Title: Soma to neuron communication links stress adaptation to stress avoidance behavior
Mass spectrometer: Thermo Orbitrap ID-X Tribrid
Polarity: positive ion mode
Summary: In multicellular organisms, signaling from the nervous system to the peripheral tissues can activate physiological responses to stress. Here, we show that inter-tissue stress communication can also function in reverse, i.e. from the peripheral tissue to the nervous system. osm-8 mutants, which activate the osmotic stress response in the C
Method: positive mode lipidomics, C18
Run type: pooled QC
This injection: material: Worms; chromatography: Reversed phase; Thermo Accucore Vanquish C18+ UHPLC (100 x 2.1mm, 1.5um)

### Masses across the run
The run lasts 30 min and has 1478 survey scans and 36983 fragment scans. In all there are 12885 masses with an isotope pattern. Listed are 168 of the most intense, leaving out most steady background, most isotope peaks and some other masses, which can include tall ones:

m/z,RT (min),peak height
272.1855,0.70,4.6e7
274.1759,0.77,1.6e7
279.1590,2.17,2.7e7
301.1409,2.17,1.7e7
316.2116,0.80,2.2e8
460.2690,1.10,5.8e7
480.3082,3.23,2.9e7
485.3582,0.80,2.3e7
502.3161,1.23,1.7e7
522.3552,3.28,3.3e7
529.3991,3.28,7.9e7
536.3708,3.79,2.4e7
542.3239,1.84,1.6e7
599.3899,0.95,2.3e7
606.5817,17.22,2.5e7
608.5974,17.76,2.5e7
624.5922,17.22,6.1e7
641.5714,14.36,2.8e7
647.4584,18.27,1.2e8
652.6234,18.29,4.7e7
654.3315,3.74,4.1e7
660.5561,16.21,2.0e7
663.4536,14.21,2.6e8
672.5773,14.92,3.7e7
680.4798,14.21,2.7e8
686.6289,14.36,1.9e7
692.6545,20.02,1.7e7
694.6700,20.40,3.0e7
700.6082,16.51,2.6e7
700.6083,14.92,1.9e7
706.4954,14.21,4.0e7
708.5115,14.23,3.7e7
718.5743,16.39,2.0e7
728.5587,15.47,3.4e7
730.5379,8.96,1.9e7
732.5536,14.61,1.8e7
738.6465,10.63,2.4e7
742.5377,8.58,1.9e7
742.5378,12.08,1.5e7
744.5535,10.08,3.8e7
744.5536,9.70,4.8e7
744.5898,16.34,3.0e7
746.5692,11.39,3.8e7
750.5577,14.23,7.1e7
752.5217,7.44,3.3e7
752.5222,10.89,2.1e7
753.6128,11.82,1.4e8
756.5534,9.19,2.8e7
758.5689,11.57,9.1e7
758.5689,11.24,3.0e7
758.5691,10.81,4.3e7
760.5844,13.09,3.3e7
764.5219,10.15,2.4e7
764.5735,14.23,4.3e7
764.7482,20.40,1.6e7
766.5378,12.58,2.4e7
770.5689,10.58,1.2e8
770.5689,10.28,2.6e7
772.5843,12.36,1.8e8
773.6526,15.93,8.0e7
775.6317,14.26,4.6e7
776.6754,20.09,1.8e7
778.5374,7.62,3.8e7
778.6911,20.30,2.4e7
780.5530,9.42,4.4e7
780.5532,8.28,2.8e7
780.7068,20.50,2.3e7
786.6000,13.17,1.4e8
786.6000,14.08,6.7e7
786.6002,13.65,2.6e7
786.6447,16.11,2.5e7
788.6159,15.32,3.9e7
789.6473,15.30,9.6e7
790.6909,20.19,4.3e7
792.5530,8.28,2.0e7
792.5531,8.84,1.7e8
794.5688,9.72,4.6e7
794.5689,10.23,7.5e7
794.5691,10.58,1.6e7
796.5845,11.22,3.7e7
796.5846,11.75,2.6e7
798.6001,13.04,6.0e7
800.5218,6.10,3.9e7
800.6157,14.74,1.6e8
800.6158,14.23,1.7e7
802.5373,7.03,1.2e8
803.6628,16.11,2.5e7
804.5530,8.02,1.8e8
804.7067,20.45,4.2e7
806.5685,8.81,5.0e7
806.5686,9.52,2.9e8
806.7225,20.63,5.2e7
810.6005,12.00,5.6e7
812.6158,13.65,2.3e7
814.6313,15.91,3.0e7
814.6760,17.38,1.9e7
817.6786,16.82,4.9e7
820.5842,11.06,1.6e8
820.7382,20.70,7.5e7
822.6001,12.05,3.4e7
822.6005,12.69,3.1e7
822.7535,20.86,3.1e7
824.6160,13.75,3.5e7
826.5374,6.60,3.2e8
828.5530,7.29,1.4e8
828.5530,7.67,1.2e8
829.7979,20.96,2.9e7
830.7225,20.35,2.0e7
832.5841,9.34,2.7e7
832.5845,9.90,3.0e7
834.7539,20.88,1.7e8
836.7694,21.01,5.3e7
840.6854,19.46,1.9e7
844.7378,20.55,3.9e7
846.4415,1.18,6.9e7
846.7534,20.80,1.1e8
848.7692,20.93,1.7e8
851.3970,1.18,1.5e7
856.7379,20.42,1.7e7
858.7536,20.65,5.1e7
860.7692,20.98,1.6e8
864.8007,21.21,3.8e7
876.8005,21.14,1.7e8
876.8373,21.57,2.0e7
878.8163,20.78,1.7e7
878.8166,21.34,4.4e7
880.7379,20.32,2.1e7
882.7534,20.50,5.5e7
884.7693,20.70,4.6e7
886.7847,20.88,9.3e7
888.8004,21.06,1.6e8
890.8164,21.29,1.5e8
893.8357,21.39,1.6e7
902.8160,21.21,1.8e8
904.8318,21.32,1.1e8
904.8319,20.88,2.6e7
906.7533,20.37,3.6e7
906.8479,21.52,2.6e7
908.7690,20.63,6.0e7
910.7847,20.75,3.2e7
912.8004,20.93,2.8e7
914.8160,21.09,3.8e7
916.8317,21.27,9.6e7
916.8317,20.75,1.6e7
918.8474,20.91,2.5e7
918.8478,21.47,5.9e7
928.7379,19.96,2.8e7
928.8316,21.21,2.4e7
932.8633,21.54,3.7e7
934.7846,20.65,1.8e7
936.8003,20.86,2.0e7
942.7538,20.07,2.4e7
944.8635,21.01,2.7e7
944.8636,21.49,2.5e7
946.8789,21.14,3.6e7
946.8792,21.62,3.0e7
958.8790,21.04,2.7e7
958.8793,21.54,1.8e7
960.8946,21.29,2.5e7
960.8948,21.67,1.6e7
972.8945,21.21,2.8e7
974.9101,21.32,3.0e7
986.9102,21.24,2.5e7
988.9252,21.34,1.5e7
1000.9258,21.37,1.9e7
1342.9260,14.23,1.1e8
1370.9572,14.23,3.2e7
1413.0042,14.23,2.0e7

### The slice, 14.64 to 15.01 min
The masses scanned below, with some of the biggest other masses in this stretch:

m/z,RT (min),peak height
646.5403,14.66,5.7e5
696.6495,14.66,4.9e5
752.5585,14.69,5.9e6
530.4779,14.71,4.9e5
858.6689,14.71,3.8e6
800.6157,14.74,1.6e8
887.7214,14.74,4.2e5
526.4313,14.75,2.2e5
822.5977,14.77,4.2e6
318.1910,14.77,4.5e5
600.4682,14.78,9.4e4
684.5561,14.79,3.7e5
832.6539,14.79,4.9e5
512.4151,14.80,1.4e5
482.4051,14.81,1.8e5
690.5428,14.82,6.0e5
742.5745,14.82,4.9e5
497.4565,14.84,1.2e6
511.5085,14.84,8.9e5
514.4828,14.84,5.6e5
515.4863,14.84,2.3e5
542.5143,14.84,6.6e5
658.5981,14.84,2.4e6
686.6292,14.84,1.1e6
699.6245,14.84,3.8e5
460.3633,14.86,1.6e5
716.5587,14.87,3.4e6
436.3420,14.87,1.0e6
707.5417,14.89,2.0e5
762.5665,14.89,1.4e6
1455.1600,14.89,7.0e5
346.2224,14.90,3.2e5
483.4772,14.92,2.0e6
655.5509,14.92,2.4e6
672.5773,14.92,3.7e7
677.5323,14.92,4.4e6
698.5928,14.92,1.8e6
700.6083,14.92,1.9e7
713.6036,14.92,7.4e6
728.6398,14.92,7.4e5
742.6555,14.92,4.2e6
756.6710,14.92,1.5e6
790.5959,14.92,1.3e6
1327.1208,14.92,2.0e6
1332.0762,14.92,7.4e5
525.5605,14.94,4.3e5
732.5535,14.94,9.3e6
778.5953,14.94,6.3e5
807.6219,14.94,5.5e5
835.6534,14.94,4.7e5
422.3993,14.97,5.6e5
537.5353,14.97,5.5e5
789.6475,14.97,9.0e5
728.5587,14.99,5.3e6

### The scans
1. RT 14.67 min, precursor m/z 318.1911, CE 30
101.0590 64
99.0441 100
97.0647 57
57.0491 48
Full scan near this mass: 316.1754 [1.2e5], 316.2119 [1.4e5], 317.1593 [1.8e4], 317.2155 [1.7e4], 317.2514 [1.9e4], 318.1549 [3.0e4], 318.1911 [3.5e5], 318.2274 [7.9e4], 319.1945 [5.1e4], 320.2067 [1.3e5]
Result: Ion formula probably C15H28NO6+.
Fragment ions:
- 97.0647 C6H9O+
- 99.0441 C5H7O2+
- 101.0590 C5H9O2+

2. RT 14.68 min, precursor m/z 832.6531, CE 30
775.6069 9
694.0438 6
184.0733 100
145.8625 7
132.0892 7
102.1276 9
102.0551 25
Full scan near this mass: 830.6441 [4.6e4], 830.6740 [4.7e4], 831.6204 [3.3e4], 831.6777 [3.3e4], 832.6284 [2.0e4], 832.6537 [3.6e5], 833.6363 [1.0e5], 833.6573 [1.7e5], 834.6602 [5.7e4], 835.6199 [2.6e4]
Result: Small ions: 102.1276 C6H16N+, 102.0551 C4H8NO2+.

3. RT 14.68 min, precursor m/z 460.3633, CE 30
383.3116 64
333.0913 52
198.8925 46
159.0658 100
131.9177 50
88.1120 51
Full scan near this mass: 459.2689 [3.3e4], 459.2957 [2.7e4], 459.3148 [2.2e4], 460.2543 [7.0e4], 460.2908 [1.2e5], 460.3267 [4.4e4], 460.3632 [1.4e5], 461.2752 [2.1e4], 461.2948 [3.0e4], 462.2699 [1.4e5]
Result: The ion is C25H50NO6+. This scan alone may not settle the call. Much of the strong signal is not assigned to this ion. The spectrum may be mixed.

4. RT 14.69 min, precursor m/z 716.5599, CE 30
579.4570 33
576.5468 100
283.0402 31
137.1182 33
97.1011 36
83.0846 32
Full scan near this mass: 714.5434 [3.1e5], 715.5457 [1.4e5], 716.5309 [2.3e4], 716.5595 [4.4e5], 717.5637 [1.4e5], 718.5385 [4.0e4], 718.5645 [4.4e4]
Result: C40H79NO7P+; most likely C40H78NO7P as [M+H]+. No structure assigned. Likely class: Glycerophospholipids. This scan alone may not settle the call.
Fragment ions:
- 83.0846 C6H11+
- 97.1011 C7H13+
- 576.5468 C34H75NO3P+ loss of C6H4O4

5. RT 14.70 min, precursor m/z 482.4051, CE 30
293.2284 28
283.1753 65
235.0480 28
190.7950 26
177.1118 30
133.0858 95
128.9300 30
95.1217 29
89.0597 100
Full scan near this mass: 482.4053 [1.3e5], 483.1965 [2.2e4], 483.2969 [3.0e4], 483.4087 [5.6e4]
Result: Tentatively CCCCCCCCCCCCCOCCOCCOCCOCCOCCOCCO or a related isomer (C25H52O7, [M+NH4]+). Likely class: Organooxygen compounds.
Ranked candidates for C25H52O7 [M+NH4]+:
- CCCCCCCCCCCCCOCCOCCOCCOCCOCCOCCO 43%
- something else 57%
Fragment ions:
- 283.1753 C12H27O7+ loss of C13H29N

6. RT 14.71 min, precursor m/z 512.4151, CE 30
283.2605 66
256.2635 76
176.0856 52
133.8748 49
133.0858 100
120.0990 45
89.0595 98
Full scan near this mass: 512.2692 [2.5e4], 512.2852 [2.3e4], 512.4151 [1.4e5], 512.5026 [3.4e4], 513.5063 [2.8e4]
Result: Ion formula probably C26H58NO8+. This scan alone may not settle the call.
Fragment ions:
- 89.0595 C4H9O2+
- 133.0858 C6H13O3+
- 256.2635 C16H34NO+

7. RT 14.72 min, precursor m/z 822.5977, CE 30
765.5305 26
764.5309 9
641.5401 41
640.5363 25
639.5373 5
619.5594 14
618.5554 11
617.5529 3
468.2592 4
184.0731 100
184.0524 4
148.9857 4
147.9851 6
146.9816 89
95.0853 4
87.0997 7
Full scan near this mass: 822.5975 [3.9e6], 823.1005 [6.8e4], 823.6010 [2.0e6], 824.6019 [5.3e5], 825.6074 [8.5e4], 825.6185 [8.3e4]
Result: Ion formula probably C45H86NNaO8P+.
Fragment ions:
- 146.9816 C2H5NaO4P+

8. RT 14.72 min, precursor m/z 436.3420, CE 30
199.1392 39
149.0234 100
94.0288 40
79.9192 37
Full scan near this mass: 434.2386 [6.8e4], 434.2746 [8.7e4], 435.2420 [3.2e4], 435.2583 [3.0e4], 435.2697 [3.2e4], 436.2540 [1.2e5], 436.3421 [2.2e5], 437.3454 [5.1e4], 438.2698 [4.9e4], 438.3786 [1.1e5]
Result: Ion formula probably C26H46NO4+. Likely class: Benzene and substituted derivatives.
Fragment ions:
- 149.0234 C8H5O3+

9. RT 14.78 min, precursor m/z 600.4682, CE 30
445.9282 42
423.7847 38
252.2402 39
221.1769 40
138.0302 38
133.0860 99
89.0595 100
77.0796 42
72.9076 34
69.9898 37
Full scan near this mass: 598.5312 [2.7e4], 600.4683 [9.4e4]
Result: The ion is C30H66NO10+.
Fragment ions:
- 89.0595 C4H9O2+
- 133.0860 C6H13O3+
- 138.0302 C7H6O3+•
- 221.1769 C14H23NO+•

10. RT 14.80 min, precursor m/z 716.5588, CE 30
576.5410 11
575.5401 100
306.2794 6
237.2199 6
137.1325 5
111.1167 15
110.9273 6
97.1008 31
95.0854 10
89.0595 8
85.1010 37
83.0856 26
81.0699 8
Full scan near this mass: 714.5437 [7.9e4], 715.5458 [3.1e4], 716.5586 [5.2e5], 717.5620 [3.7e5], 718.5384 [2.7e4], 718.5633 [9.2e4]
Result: The ion is C40H79NO7P+. Likely class: Glycerophospholipids.
Fragment ions:
- 81.0699 C6H9+
- 83.0856 C6H11+
- 85.1010 C6H13+
- 95.0854 C7H11+
- 97.1008 C7H13+
- 111.1167 C8H15+
- 137.1325 C10H17+
- 237.2199 C16H29O+
- 306.2794 C20H36NO+
- 575.5401 C38H71O3+ loss of C2H8NO4P

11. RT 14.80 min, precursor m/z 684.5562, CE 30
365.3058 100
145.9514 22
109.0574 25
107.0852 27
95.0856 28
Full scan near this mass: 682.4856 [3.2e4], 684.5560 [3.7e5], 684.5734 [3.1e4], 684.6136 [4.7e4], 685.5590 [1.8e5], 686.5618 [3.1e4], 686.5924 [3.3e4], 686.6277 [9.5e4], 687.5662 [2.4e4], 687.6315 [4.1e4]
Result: Ion formula probably C43H74NO5+.

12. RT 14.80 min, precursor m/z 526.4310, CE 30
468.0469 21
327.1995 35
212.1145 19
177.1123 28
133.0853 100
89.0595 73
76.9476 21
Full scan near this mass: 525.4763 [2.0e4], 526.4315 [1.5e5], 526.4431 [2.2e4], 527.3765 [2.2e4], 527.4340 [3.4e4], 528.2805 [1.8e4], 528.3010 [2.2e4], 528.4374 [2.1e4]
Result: C27H60NO8+; most likely C27H56O8 as [M+NH4]+. No structure assigned. Likely class: Organooxygen compounds.
Ranked candidates for C27H56O8 [M+NH4]+:
- CCCCCCCCCCCCCOCCOCCOCCOCCOCCOCCOCCO 19%
- CCCCCCCCCCCC(C)OCCOCCOCCOCCOCCOCCOCCO (in silico) 10%
- something else 71%

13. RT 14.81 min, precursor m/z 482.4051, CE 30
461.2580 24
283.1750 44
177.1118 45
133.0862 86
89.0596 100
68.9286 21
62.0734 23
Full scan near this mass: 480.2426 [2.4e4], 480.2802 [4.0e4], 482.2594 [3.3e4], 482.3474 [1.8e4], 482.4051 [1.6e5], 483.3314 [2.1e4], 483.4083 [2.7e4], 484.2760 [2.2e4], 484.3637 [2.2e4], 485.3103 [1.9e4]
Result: C25H56NO7+; most likely C25H52O7 as [M+NH4]+. No structure assigned. Likely class: Organooxygen compounds.
Ranked candidates for C25H52O7 [M+NH4]+:
- CCCCCCCCCCCCCOCCOCCOCCOCCOCCOCCO 28%
- CCCCCCCCCCCC(C)OCCOCCOCCOCCOCCOCCO (in silico) 6%
- something else 66%
Fragment ions:
- 283.1750 C12H27O7+ loss of C13H29N

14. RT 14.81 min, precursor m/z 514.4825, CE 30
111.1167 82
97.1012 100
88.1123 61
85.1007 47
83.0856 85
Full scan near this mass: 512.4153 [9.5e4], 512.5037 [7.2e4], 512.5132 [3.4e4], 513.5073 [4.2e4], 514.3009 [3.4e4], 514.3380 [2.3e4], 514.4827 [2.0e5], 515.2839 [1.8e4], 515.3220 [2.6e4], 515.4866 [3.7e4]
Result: The ion is C31H64NO4+.
Fragment ions:
- 83.0856 C6H11+
- 85.1007 C6H13+
- 97.1012 C7H13+
- 111.1167 C8H15+

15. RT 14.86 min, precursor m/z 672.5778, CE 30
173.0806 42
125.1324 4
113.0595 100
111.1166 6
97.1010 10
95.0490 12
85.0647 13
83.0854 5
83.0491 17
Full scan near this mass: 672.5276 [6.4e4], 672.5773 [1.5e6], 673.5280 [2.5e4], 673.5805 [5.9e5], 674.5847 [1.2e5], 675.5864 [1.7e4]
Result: Ion formula probably C39H78NO7+.
Fragment ions:
- 83.0491 C5H7O+
- 83.0854 C6H11+
- 85.0647 C5H9O+
- 95.0490 C6H7O+
- 97.1010 C7H13+
- 111.1166 C8H15+
- 113.0595 C6H9O2+
- 173.0806 C8H13O4+

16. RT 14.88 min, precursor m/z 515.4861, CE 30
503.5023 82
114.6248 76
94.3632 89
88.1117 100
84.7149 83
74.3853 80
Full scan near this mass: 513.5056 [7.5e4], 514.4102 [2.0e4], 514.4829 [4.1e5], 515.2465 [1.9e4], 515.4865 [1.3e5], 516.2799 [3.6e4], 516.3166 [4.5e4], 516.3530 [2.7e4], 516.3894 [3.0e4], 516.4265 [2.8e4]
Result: Ion formula probably C31H64NO4+. The selected precursor is its M+1 isotope peak.

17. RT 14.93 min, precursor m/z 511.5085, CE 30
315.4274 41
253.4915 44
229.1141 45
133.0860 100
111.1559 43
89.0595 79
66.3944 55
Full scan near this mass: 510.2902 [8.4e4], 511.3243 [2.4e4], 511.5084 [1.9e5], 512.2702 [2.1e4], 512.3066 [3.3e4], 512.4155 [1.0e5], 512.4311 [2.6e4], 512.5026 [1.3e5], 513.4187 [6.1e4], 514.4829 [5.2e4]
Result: Ion formula probably C33H67O3+. This scan alone may not settle the call. Much of the strong signal is not assigned to this ion.

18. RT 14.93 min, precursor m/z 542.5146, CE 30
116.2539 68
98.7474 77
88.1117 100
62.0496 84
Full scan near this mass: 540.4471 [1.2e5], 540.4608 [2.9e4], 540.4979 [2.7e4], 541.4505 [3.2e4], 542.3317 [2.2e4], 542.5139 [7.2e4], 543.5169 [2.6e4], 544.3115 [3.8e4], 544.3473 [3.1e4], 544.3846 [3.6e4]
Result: Ion formula probably C33H68NO4+. This scan alone may not settle the call. Much of the strong signal is not assigned to this ion.

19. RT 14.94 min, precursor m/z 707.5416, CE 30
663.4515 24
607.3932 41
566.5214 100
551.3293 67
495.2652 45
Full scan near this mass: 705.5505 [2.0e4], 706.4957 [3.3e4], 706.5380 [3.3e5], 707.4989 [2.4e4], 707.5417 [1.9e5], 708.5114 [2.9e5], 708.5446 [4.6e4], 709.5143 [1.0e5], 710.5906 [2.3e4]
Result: The ion is C38H77NO8P+. The selected precursor is its M+1 isotope peak.

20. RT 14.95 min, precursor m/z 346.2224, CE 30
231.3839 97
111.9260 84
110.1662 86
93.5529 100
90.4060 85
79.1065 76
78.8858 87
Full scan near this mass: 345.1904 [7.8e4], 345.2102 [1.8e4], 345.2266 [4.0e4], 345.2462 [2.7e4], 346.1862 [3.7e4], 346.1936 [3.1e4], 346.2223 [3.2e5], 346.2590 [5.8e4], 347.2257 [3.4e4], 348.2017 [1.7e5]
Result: Ion formula probably C17H32NO6+. This scan alone may not settle the call. Much of the strong signal is not assigned to this ion.

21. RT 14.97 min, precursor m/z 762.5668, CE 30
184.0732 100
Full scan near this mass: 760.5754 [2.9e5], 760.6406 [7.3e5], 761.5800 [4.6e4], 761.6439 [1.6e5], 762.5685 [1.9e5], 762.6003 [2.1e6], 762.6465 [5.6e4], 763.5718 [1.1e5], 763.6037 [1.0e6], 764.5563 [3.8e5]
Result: A weak lead: PC 33:1;O, C41H81NO9P, [M]+. The spectrum may be mixed.
Fragment ions:
- 184.0732 C5H15NO4P+

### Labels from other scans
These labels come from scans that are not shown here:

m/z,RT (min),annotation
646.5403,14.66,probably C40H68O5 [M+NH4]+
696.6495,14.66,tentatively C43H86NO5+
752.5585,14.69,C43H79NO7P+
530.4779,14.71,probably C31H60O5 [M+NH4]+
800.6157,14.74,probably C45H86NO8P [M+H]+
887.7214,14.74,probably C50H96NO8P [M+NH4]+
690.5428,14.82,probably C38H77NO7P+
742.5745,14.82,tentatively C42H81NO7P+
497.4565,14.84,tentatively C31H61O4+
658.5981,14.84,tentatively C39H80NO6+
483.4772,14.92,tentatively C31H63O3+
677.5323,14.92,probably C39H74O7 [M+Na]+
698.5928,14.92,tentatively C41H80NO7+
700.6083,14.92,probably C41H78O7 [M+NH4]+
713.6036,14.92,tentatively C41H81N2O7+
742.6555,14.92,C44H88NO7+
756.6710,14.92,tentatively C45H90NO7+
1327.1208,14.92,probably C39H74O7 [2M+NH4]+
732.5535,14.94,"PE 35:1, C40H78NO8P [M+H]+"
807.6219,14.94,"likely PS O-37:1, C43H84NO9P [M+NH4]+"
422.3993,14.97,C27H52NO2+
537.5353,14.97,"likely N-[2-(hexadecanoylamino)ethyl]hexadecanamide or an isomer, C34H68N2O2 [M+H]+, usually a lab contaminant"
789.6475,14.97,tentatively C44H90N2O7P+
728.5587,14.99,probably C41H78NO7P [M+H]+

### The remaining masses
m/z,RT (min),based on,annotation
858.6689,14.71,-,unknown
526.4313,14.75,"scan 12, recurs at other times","probably C27H56O8 [M+NH4]+ (perhaps background, or a peak's tail)"
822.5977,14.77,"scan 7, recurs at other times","tentatively C45H86NNaO8P+ (perhaps background, or a peak's tail)"
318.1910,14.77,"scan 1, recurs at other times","tentatively C15H28NO6+ (perhaps background, or a peak's tail)"
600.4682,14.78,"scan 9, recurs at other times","C30H66NO10+ (perhaps background, or a peak's tail)"
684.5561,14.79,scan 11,tentatively C43H74NO5+
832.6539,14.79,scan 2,unknown
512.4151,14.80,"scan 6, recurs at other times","tentatively C26H58NO8+ (perhaps background, or a peak's tail)"
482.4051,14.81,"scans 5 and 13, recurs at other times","tentatively CCCCCCCCCCCCCOCCOCCOCCOCCOCCOCCO or an isomer, C25H52O7 [M+NH4]+, usually a lab contaminant (perhaps background, or a peak's tail)"
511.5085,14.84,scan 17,tentatively C33H67O3+ (the spectrum may be mixed)
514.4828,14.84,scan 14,C31H64NO4+
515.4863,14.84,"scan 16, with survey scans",probably an isotope peak of 514.4828
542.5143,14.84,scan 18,tentatively C33H68NO4+ (the spectrum may be mixed)
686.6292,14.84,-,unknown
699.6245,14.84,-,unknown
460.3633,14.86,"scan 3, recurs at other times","probably C25H50NO6+ (the spectrum may be mixed) (perhaps background, or a peak's tail)"
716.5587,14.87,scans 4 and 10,probably C40H78NO7P [M+H]+
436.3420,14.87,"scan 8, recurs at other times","tentatively C26H46NO4+ (perhaps background, or a peak's tail)"
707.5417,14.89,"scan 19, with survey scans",probably an isotope peak of 706.5381
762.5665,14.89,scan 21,"tentatively PC 33:1;O, C41H81NO9P [M]+ (the spectrum may be mixed)"
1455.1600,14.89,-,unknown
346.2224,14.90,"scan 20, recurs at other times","tentatively C17H32NO6+ (the spectrum may be mixed) (perhaps background, or a peak's tail)"
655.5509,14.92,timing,probably [M+H]+ of the molecule that gives 677.5323 (C39H74O7)
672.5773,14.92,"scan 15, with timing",probably [M+NH4]+ of the molecule that gives 677.5323 (C39H74O7)
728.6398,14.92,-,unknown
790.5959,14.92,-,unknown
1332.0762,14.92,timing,probably [2M+Na]+ of the molecule that gives 677.5323 (C39H74O7)
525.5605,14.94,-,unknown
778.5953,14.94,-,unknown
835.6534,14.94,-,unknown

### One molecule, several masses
- At 14.92 min, 4 masses probably come from one molecule, C39H74O7: 677.5323 [M+Na]+, 655.5509 [M+H]+, 672.5773 [M+NH4]+ and 1332.0762 [2M+Na]+.